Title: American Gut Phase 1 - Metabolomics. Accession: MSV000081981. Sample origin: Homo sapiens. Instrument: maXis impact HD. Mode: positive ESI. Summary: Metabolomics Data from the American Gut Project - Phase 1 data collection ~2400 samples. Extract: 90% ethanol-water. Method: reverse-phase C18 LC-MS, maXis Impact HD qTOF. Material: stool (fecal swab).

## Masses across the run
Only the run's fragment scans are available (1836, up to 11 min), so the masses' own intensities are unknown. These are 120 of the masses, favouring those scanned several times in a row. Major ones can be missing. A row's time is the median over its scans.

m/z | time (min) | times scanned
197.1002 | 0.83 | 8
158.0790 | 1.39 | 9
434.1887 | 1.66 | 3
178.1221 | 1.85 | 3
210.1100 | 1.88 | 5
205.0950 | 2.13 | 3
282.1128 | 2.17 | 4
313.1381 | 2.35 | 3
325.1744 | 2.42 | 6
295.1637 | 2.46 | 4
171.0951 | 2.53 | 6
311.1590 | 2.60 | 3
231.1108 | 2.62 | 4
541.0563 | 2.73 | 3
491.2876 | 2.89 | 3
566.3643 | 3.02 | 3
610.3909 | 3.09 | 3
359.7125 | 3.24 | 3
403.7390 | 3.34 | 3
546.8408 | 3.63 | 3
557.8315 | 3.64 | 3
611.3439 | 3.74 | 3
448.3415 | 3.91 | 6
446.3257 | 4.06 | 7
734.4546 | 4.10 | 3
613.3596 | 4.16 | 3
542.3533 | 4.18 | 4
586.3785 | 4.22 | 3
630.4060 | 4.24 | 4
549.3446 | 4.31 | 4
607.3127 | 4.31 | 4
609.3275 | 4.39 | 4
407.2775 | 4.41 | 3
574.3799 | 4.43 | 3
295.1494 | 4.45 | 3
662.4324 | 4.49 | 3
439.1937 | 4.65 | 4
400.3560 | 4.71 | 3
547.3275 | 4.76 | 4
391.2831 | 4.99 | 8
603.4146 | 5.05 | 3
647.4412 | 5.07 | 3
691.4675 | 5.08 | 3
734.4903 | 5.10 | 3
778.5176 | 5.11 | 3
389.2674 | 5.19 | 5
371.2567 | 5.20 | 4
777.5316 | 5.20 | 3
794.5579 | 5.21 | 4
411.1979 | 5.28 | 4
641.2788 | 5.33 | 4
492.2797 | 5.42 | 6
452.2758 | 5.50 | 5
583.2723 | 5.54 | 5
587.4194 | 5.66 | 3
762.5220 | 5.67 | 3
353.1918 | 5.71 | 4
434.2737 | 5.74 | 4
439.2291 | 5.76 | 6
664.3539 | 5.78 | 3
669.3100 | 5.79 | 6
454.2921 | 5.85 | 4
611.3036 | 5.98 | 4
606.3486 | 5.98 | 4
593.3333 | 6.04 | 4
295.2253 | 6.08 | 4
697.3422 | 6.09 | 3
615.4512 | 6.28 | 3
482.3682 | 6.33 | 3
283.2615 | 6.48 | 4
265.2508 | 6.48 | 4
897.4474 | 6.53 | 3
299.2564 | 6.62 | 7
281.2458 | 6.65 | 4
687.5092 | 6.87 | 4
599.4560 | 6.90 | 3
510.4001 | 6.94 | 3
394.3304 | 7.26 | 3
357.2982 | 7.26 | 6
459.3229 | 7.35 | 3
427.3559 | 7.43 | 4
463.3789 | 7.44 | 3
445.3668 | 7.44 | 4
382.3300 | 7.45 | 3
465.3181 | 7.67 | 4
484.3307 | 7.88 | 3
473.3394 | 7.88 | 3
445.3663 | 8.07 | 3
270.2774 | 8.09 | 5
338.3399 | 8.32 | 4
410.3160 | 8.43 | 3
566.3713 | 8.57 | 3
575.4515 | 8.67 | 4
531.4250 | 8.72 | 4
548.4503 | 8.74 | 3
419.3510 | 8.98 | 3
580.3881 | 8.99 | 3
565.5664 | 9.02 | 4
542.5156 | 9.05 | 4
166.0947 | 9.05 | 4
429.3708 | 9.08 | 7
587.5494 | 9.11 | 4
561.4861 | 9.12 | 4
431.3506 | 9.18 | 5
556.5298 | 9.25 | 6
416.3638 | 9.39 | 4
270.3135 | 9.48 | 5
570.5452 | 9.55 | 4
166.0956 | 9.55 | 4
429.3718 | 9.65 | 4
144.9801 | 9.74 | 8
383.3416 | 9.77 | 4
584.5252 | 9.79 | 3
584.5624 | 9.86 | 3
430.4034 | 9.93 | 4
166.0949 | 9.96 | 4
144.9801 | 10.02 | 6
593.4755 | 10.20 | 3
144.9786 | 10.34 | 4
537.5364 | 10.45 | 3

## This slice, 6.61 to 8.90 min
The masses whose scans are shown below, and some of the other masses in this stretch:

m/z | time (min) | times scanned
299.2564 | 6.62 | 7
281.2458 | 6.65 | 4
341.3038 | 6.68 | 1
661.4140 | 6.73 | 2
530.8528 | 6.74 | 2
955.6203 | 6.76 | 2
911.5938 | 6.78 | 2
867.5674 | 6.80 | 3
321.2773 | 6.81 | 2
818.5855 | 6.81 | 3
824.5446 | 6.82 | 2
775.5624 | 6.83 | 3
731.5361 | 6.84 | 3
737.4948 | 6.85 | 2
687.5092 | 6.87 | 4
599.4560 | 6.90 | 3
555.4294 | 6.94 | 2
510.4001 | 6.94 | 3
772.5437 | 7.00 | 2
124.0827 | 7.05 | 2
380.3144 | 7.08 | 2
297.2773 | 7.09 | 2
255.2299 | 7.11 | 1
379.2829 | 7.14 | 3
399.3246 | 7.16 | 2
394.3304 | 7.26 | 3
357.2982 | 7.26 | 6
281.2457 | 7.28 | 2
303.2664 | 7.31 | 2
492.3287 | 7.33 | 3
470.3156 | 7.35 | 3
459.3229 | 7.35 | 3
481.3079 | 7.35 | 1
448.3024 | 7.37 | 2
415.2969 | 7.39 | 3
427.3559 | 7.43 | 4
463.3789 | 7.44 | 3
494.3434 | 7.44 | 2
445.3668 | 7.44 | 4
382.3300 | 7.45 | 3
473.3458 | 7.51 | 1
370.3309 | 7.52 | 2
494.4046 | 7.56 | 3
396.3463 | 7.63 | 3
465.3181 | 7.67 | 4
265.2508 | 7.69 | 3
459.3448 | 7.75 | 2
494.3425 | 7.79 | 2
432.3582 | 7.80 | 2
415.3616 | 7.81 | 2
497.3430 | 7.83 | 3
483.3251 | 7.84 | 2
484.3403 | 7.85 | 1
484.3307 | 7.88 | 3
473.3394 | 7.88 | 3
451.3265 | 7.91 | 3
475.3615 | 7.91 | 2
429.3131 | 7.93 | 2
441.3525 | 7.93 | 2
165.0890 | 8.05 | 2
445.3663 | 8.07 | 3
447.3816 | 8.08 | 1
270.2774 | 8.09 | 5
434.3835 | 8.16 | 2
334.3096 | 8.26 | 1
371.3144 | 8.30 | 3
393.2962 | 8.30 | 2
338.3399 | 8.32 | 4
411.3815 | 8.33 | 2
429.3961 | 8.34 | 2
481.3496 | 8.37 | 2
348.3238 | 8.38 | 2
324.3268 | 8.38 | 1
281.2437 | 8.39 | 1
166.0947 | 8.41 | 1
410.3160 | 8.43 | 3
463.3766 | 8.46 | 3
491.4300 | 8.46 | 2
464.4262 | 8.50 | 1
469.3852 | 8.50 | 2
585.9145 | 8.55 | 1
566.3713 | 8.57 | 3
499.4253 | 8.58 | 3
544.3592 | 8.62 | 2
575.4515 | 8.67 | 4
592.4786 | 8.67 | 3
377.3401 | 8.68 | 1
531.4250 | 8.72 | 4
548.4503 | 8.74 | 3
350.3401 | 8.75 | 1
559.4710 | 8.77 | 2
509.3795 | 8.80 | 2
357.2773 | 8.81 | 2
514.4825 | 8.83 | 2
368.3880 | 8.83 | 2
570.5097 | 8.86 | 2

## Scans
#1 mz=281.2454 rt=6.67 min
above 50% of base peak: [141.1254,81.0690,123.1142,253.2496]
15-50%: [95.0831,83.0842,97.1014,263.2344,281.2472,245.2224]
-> The ion is C18H33O2+.
Assigned peaks:
81.0690: C6H9+
83.0842: C6H11+ (loss of C12H22O2)
95.0831: C7H11+ (loss of C11H22O2)
97.1014: C7H13+ (loss of C11H20O2)
123.1142: C9H15+ (loss of C9H18O2)
141.1254: C9H17O+ (loss of C9H16O)
245.2224: C18H29+ (loss of 2 H2O)
253.2496: C17H33O+ (loss of CO)
263.2344: C18H31O+ (loss of H2O)
281.2472: precursor

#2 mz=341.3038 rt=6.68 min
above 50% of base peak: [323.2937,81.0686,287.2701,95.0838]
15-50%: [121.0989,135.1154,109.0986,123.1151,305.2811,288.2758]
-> The ion is C21H41O3+.
Assigned peaks:
81.0686: C6H9+
95.0838: C7H11+
109.0986: C8H13+
121.0989: C9H13+
123.1151: C9H15+
135.1154: C10H15+
287.2701: C21H35+ (loss of 3 H2O)
305.2811: C21H37O+ (loss of 2 H2O)
323.2937: C21H39O2+ (loss of H2O)

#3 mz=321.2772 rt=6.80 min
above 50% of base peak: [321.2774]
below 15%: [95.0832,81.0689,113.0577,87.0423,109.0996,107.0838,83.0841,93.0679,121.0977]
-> The ion is C21H37O2+.
Assigned peaks:
81.0689: C6H9+
83.0841: C6H11+
87.0423: C4H7O2+
93.0679: C7H9+
95.0832: C7H11+
107.0838: C8H11+
109.0996: C8H13+
113.0577: C6H9O2+
321.2774: precursor

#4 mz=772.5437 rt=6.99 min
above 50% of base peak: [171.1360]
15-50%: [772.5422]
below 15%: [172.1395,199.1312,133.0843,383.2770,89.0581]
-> [M+NH4]+ of C38H74O14, probably CCCCCCCC(=O)OCCOCCOCCOCCOCCOCCOCCOCCOCCOCCOCCOC(=O)CCCCCCC. Class: Glycerolipids.
Assigned peaks:
171.1360: C10H19O2+ (piece *CCOC(=O)CCCCCCC)
772.5422: precursor
Chance of each structure for C38H74O14 [M+NH4]+:
CCCCCCCC(=O)OCCOCCOCCOCCOCCOCCOCCOCCOCCOCCOCCOC(=O)CCCCCCC (0.72)
CCCCCCCC(=O)OCCOCCOCCOCCOCCOCCOCCOCCOCCOCCOCCOC(=O)C(CC)CCCC (0.06)
CCCCC(CC)C(=O)OCCOCCOCCOCCOCCOCCOCCOCCOCCOCCOCCOC(=O)C(CC)CCCC (0.04)
something else (0.18)

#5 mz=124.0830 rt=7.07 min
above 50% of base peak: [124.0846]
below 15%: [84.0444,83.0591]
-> The ion is C4H11N3Na+. A better scan would help confirm this.

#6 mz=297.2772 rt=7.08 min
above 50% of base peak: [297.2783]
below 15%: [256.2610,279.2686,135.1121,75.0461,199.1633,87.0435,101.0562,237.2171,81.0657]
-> The ion is C19H37O2+. A better scan would help confirm this.

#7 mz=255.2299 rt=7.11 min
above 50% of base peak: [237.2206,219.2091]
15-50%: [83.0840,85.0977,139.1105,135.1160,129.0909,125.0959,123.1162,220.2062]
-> The ion is C16H31O2+.
Assigned peaks:
83.0840: C6H11+ (loss of C10H20O2)
123.1162: C9H15+ (loss of C7H16O2)
125.0959: C8H13O+ (loss of C8H18O)
129.0909: C7H13O2+ (loss of C9H18)
135.1160: C10H15+
139.1105: C9H15O+ (loss of C7H16O)
219.2091: C16H27+ (loss of 2 H2O)
237.2206: C16H29O+ (loss of H2O)

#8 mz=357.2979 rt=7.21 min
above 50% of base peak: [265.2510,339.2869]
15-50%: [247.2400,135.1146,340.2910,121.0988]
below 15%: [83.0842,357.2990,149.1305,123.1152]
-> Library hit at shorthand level: MG 18:1 | C21H40O4 | [M+H]+. Compound class: monoacylglycerol.
Assigned peaks:
83.0842: C6H11+
121.0988: C9H13+
123.1152: C9H15+
135.1146: C10H15+
149.1305: C11H17+
247.2400: C18H31+
265.2510: C18H33O+ (loss of C3H8O3)
339.2869: C21H39O3+ (loss of H2O)
357.2990: precursor

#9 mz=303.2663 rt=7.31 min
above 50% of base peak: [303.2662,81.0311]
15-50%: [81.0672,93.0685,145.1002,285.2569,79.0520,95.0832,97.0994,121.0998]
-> The ion is C21H35O+.
Assigned peaks:
79.0520: C6H7+
81.0311: C5H5O+
93.0685: C7H9+
95.0832: C7H11+
97.0994: C7H13+
121.0998: C9H13+ (loss of C12H22O)
145.1002: C11H13+ (loss of C10H22O)
285.2569: C21H33+ (loss of H2O)
303.2662: precursor
Chance of each structure for C21H34O [M+H]+:
2-[(8Z,11Z)-heptadeca-8,11-dienyl]furan, CCCCCC=CCC=CCCCCCCCc1ccco1 (0.11)
something else (0.89)

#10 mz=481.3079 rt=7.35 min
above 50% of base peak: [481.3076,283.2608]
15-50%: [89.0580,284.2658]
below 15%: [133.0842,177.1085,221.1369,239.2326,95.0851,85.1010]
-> Tentative composition C25H46NaO7+. The call may need more than this one scan.
Assigned peaks:
85.1010: C6H13+
95.0851: C7H11+
239.2326: C16H31O+
283.2608: C18H35O2+ (loss of C7H11NaO5)
481.3076: precursor

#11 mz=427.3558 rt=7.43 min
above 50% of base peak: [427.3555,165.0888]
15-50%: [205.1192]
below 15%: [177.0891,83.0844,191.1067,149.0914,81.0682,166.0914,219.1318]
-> The ion is C29H47O2+. Class: Prenol lipids.
Assigned peaks:
81.0682: C6H9+
83.0844: C6H11+
165.0888: C10H13O2+
177.0891: C11H13O2+
191.1067: C12H15O2+
205.1192: C13H17O2+
427.3555: precursor
Chance of each structure for C29H46O2 [M+H]+:
CC(C)=CCCC(C)=CCCC(C)CCCC1(C)CCc2c(C)c(O)c(C)c(C)c2O1 (0.34)
something else (0.66)

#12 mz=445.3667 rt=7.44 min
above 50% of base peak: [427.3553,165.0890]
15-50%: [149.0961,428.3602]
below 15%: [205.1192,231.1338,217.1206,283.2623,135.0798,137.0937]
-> The ion is C29H49O3+. Class: Prenol lipids.
Assigned peaks:
135.0798: C9H11O+
137.0937: C9H13O+
149.0961: C10H13O+
165.0890: C10H13O2+
205.1192: C13H17O2+
217.1206: C14H17O2+
231.1338: C15H19O2+
283.2623: C18H35O2+ (loss of C11H14O)
427.3553: C29H47O2+ (loss of H2O)

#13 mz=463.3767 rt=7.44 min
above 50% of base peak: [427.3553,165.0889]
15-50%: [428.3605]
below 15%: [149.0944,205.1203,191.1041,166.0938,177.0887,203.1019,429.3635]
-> Tentatively Cc1c(C)c2c(c(C)c1O)CCC(C)(CCCC(C)CCCC(C)(O)CCCC(C)(C)O)O2 or a related isomer (C29H50O4, [M+H]+). Class: Prenol lipids.
Assigned peaks:
149.0944: C10H13O+
165.0889: C10H13O2+
177.0887: C11H13O2+
191.1041: C12H15O2+
205.1203: C13H17O2+
427.3553: C29H47O2+ (loss of 2 H2O)
Chance of each structure for C29H50O4 [M+H]+:
Cc1c(C)c2c(c(C)c1O)CCC(C)(CCCC(C)CCCC(C)(O)CCCC(C)(C)O)O2 (0.37)
CC1=C(C)C(=O)C(CCC(C)(O)CCCC(C)CCCC(C)CCCC(C)(C)O)=C(C)C1=O (0.10)
Cc1c(C)c2c(c(C)c1O)CCC(C)(CCCC(C)CC(O)CC(C)CCCC(C)(C)O)O2 (0.09)
Cc1c(C)c2c(c(C)c1O)CC(O)C(C)(CCCC(C)CCCC(C)CCCC(C)CO)O2 (in silico) (0.04)
something else (0.40)

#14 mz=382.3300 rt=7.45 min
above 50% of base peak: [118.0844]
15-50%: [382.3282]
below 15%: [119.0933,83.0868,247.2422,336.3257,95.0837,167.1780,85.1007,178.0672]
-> Ion C23H44NO3+, likely [M+H]+ of C23H43NO3; structure open. Class: Carboxylic acids and derivatives.
Assigned peaks:
95.0837: C7H11+
118.0844: C5H12NO2+
336.3257: C22H42NO+ (loss of CH2O2)
382.3282: precursor

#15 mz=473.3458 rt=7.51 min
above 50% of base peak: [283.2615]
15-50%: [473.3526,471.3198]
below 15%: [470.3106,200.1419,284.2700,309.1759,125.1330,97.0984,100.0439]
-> The ion is C26H49O7+. Another ion of the same compound would help confirm this.
Assigned peaks:
283.2615: C18H35O2+ (loss of C8H14O5)

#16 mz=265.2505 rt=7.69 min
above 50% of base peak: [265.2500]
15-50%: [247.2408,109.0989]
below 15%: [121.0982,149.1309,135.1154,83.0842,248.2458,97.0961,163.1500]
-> The ion is C18H33O+.
Assigned peaks:
83.0842: C6H11+ (loss of C12H22O)
109.0989: C8H13+ (loss of C10H20O)
135.1154: C10H15+ (loss of C8H18O)
149.1309: C11H17+ (loss of C7H16O)
247.2408: C18H31+ (loss of H2O)
265.2500: precursor

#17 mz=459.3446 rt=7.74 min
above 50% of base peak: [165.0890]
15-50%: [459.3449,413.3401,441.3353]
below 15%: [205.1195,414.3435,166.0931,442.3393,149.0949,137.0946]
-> The ion is C29H47O4+. Class: Prenol lipids.
Assigned peaks:
137.0946: C9H13O+
149.0949: C10H13O+
165.0890: C10H13O2+
205.1195: C13H17O2+
413.3401: C28H45O2+ (loss of CH2O2)
441.3353: C29H45O3+ (loss of H2O)
459.3449: precursor

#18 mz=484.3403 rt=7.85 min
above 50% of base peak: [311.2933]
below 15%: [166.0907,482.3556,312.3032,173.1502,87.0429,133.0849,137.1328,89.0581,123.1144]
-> Tentative composition C27H50NO4S+. A better scan would help confirm this.
Assigned peaks:
87.0429: C4H7O2+
123.1144: C9H15+
137.1328: C10H17+
173.1502: C10H21O2+
311.2933: C20H39O2+ (loss of C7H11NO2S)
Chance of each structure for C27H46O4S [M+NH4]+:
cholesterol sulfate, CC(C)CCCC(C)C1CCC2C3CC=C4CC(OS(=O)(=O)O)CCC4(C)C3CCC12C (0.15)
something else (0.85)

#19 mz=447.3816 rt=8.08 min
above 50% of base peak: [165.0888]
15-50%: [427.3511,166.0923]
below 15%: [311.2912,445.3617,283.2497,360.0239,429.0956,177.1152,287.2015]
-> Ion C29H51O3+, likely [M+H]+ of C29H50O3; structure open. Class: Prenol lipids.
Assigned peaks:
165.0888: C10H13O2+
311.2912: C20H39O2+ (loss of C9H12O)
Chance of each structure for C29H50O3 [M+H]+:
Cc1c(C)c2c(c(C)c1O)CCC(C)(CCCC(C)CC(O)CC(C)CCCC(C)C)O2 (0.22)
13-hydroxy-alpha-tocopherol, Cc1c(C)c2c(c(C)c1O)CCC(C)(CCCC(C)CCCC(C)CCCC(C)CO)O2 (0.11)
Cc1c(C)c2c(c(C)c1O)CCC(C)(CCCCCCCCCCCCCCCCO)O2 (0.05)
Cc1c(C)c2c(c(C)c1O)CCC(C)(CCCC(C)CCCC(C)CCC(O)C(C)C)O2 (0.04)
something else (0.58)

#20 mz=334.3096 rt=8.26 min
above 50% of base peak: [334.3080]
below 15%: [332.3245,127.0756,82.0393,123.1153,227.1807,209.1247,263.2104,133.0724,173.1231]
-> Tentative composition C22H40NO+. A better scan would help confirm this.

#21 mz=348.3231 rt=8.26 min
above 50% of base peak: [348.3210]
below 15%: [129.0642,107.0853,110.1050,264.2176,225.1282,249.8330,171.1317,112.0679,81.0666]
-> Tentative composition C23H42NO+. A better scan would help confirm this.

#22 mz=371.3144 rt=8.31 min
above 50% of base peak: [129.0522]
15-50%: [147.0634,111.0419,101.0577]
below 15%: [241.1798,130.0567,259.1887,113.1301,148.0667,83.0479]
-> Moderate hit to Di(2-ethylhexyl) adipate, C(OC(=O)CCCCC(=O)OCC(CC)CCCC)C(CC)CCCC; C22H42O4 as [M+H]+. The formula is firmer than the structure. Belongs to Lipids and lipid-like molecules > Fatty Acyls.
Assigned peaks:
83.0479: C5H7O+
101.0577: C5H9O2+
111.0419: C6H7O2+
129.0522: C6H9O3+
147.0634: C6H11O4+
241.1798: C14H25O3+ (loss of C8H18O)
259.1887: C14H27O4+ (loss of C8H16)

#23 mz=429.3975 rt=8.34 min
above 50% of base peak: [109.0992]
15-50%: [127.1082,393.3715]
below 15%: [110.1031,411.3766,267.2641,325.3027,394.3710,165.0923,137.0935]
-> Ion C26H53O4+, likely [M+H]+ of C26H52O4; structure open. Class: Fatty Acyls.
Assigned peaks:
109.0992: C8H13+
267.2641: C18H35O+ (loss of C8H18O3)
393.3715: C26H49O2+ (loss of 2 H2O)
411.3766: C26H51O3+ (loss of H2O)

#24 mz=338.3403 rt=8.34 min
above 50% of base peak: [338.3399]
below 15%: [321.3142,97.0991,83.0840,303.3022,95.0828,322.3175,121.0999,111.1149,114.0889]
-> Ion C22H44NO+, likely [M+H]+ of C22H43NO; structure open. Class: Fatty Acyls.
Assigned peaks:
83.0840: C6H11+
97.0991: C7H13+
111.1149: C8H15+
114.0889: C6H12NO+
121.0999: C9H13+
303.3022: C22H39+ (loss of H2O + NH3)
321.3142: C22H41O+ (loss of NH3)
338.3399: precursor

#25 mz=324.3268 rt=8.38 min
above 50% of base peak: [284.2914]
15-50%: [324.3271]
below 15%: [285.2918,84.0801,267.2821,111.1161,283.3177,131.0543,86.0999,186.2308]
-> Tentative composition C21H42NO+.
Assigned peaks:
84.0801: C5H10N+
111.1161: C8H15+
284.2914: C18H38NO+ (loss of C3H4)

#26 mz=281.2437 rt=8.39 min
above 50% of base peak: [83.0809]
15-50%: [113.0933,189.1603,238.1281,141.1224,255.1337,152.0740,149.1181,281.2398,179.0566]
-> Tentative composition C18H33O2+. A better scan would help confirm this. Much of the strong signal is not assigned to this ion.

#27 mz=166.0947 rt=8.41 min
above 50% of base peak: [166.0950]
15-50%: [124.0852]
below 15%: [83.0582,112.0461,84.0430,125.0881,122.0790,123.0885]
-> Ion C8H12N3O+, likely [M+H]+ of C8H11N3O; structure open. Class: Organonitrogen compounds.
Assigned peaks:
83.0582: C4H7N2+ (loss of C4H5NO)
84.0430: C4H6NO+ (loss of C4H6N2)
124.0852: C6H10N3+ (loss of C2H2O)
166.0950: precursor
Chance of each structure for C8H11N3O [M+H]+:
N-(4,6-dimethylpyrimidin-2-yl)acetamide, CC(=O)Nc1nc(C)cc(C)n1 (0.05)
N-(2,5-dimethylpyrimidin-4-yl)acetamide, CC(=O)Nc1nc(C)ncc1C (in silico) (0.05)
something else (0.90)

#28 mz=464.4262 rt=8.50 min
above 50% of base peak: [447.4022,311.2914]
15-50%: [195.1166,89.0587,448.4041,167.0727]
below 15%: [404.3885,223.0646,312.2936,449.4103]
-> Tentative composition C26H58NO5+. Another ion of the same compound would help confirm this.

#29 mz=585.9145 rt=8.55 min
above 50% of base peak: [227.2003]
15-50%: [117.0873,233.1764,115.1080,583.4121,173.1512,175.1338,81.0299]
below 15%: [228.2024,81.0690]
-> No confident formula. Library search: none.

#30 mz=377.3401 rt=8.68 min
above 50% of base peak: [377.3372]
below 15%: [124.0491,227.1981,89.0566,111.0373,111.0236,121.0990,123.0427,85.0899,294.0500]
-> Tentative composition C25H45O2+. A better scan would help confirm this.

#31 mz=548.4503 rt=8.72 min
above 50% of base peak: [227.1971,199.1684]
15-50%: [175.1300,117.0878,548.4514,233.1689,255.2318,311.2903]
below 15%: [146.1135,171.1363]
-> The ion is C30H62NO7+. A better scan would help confirm this.
Assigned peaks:
171.1363: C10H19O2+
175.1300: C9H19O3+
199.1684: C12H23O2+
227.1971: C14H27O2+
255.2318: C16H31O2+
311.2903: C20H39O2+
548.4514: precursor

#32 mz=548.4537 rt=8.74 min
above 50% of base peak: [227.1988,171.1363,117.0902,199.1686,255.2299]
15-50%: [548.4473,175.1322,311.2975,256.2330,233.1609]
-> Tentative composition C30H62NO7+. A better scan would help confirm this.
Assigned peaks:
117.0902: C6H13O2+
171.1363: C10H19O2+
175.1322: C9H19O3+
199.1686: C12H23O2+
227.1988: C14H27O2+
255.2299: C16H31O2+
548.4473: precursor

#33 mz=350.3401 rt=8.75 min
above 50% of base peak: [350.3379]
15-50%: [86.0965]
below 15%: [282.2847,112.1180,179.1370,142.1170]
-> Tentative composition C23H44NO+. A better scan would help confirm this.

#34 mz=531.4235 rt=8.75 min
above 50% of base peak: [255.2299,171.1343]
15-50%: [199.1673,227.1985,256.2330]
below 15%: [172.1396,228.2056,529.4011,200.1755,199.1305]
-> Tentative composition C30H59O7+.
Assigned peaks:
199.1305: C11H19O3+
199.1673: C12H23O2+
227.1985: C14H27O2+
255.2299: C16H31O2+
Chance of each structure for C30H58O7 [M+H]+:
CCCCCCCCCCCC(=O)OCCOCCOCCOCCOC(=O)CCCCCCCCC (0.48)
something else (0.52)

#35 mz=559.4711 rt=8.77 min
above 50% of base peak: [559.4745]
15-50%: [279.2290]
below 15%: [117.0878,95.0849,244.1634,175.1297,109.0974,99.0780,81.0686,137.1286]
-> Fragments with one fitting formula: 95.0849 C7H11+. No confident formula. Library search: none.

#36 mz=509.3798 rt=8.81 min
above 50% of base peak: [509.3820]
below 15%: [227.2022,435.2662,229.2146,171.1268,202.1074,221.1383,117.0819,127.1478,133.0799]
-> Tentative composition C30H53O6+. A better scan would help confirm this.

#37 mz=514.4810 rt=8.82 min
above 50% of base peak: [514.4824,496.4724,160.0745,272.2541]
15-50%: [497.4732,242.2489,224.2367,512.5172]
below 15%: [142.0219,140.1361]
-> Likely the lipid Cer 31:0;O3 (C31H63NO4, [M+H]+).
Assigned peaks:
224.2367: C15H30N+
272.2541: C16H34NO2+
496.4724: C31H62NO3+ (loss of H2O)
514.4824: precursor

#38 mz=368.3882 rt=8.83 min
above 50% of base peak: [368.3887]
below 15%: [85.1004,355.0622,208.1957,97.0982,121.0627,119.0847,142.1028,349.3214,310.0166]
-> Tentative composition C24H50NO+. A better scan would help confirm this.

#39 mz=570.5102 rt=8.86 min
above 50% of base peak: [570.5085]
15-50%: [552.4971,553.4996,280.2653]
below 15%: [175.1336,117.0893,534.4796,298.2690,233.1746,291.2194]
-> Tentative composition C34H68NO5+.
Assigned peaks:
117.0893: C6H13O2+
298.2690: C18H36NO2+
534.4796: C34H64NO3+ (loss of 2 H2O)
552.4971: C34H66NO4+ (loss of H2O)
570.5085: precursor

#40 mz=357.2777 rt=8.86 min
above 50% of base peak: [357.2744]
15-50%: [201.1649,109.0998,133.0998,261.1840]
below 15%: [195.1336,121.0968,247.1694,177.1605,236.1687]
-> Tentative composition C24H37O2+.

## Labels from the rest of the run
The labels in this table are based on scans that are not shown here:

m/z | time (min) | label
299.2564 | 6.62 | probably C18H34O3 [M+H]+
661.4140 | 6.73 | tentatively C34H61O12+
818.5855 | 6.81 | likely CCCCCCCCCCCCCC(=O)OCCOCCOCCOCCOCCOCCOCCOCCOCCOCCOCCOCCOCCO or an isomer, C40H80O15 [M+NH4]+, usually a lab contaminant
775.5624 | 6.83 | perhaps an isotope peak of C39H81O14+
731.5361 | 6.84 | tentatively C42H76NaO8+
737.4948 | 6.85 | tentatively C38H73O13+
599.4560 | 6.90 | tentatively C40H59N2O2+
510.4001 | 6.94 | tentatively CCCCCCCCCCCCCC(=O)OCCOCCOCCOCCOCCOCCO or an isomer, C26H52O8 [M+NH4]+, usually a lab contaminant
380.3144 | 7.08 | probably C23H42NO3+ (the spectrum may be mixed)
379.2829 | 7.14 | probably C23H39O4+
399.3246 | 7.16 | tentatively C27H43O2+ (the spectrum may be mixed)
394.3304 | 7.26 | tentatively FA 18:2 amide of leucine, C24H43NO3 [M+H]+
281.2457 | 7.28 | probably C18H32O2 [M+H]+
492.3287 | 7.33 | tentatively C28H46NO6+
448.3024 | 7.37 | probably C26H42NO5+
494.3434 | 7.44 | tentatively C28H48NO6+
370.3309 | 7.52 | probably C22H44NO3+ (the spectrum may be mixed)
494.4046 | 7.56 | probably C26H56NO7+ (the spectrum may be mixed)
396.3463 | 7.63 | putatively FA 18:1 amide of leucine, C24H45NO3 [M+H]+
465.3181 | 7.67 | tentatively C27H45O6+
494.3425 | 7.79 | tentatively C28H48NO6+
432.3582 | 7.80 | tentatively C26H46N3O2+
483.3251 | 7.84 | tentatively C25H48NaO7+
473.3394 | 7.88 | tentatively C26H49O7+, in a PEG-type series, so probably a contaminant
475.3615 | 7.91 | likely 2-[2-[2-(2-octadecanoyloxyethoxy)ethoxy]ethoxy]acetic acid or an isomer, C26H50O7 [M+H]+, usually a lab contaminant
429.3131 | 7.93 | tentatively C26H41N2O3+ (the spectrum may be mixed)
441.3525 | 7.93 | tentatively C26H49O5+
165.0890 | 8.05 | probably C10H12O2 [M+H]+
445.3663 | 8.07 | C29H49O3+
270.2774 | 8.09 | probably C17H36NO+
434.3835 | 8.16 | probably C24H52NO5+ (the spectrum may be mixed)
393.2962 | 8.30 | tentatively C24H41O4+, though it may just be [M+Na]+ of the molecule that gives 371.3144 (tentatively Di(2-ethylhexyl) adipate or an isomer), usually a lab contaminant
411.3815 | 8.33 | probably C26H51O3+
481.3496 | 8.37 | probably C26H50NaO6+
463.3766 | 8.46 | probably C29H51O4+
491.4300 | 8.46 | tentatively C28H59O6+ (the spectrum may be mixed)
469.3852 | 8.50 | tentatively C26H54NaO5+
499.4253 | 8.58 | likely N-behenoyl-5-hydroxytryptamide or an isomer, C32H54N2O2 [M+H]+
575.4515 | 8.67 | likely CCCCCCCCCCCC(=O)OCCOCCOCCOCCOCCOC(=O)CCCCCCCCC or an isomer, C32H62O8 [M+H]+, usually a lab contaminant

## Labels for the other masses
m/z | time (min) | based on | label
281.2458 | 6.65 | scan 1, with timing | probably [M+H-H2O]+ of the molecule that gives 299.2564 (C18H34O3)
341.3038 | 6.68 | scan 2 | C21H41O3+
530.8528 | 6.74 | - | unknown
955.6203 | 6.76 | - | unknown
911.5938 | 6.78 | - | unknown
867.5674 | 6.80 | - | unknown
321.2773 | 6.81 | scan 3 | C21H37O2+
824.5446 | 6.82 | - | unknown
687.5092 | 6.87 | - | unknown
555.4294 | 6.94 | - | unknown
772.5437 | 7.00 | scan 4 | likely CCCCCCCC(=O)OCCOCCOCCOCCOCCOCCOCCOCCOCCOCCOCCOC(=O)CCCCCCC, C38H74O14 [M+NH4]+, usually a lab contaminant
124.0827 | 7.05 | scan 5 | probably C4H11N3Na+
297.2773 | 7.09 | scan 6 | probably C19H37O2+
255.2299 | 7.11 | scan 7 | C16H31O2+
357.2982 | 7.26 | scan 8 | putatively MG 18:1, C21H40O4 [M+H]+
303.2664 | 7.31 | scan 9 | C21H35O+
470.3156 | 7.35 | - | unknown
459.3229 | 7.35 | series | probably a PEG-type polymer or detergent, in a series 44.026 Da apart in neutral mass
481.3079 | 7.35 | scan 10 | tentatively C25H46NaO7+
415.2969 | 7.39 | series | probably a PEG-type polymer or detergent, in a series 44.026 Da apart in neutral mass
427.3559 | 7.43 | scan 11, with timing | probably [M+H-2H2O]+ of the molecule that gives 463.3789 (C29H50O4)
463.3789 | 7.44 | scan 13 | tentatively Cc1c(C)c2c(c(C)c1O)CCC(C)(CCCC(C)CCCC(C)(O)CCCC(C)(C)O)O2 or an isomer, C29H50O4 [M+H]+
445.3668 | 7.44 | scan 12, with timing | probably [M+H-H2O]+ of the molecule that gives 463.3789 (C29H50O4)
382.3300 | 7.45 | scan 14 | probably C23H43NO3 [M+H]+
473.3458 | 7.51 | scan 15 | probably C26H49O7+
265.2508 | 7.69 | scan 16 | C18H33O+
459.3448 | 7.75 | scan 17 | C29H47O4+
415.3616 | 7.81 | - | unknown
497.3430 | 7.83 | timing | probably [M+Na]+ of the molecule that gives 475.3615 (C26H50O7), usually a lab contaminant
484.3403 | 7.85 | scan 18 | tentatively C27H50NO4S+
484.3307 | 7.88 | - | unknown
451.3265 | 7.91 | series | probably a PEG-type polymer or detergent, in a series 44.026 Da apart in neutral mass
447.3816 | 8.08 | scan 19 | probably C29H50O3 [M+H]+
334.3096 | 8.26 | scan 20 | tentatively C22H40NO+
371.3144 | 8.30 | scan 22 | tentatively Di(2-ethylhexyl) adipate or an isomer, C22H42O4 [M+H]+, usually a lab contaminant
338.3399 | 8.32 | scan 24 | probably C22H43NO [M+H]+
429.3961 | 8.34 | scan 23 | probably C26H52O4 [M+H]+
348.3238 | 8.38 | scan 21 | tentatively C23H42NO+
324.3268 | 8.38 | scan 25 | tentatively C21H42NO+
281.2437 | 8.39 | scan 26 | tentatively C18H33O2+ (the spectrum may be mixed)
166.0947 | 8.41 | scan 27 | probably C8H11N3O [M+H]+
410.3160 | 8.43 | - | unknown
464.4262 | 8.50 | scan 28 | tentatively C26H58NO5+
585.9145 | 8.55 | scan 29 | unknown
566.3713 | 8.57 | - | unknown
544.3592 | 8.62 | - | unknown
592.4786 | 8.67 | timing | probably [M+NH4]+ of the molecule that gives 575.4515 (C32H62O8), usually a lab contaminant
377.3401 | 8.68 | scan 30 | tentatively C25H45O2+
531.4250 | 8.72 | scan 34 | tentatively C30H59O7+
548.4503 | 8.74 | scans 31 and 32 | probably C30H62NO7+
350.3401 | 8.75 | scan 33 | tentatively C23H44NO+
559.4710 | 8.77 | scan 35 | unknown
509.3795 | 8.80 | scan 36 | tentatively C30H53O6+
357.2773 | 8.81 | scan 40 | tentatively C24H37O2+
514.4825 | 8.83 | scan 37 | likely Cer 31:0;O3, C31H63NO4 [M+H]+
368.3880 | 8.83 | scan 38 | tentatively C24H50NO+
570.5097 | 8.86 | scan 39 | tentatively C34H68NO5+

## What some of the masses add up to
- At 6.62 min, 2 masses probably come from one molecule, C18H34O3: 299.2564 [M+H]+ and 281.2458 [M+H-H2O]+.
- At 7.44 min, 3 masses probably come from one molecule, tentatively Cc1c(C)c2c(c(C)c1O)CCC(C)(CCCC(C)CCCC(C)(O)CCCC(C)(C)O)O2 or an isomer (C29H50O4): 463.3789 [M+H]+, 445.3668 [M+H-H2O]+ and 427.3559 [M+H-2H2O]+.
- At 7.91 min, 2 masses probably come from one molecule, likely 2-[2-[2-(2-octadecanoyloxyethoxy)ethoxy]ethoxy]acetic acid or an isomer (C26H50O7), usually a lab contaminant: 475.3615 [M+H]+ and 497.3430 [M+Na]+.
- At 8.67 min, 2 masses probably come from one molecule, likely CCCCCCCCCCCC(=O)OCCOCCOCCOCCOCCOC(=O)CCCCCCCCC or an isomer (C32H62O8), usually a lab contaminant: 575.4515 [M+H]+ and 592.4786 [M+NH4]+.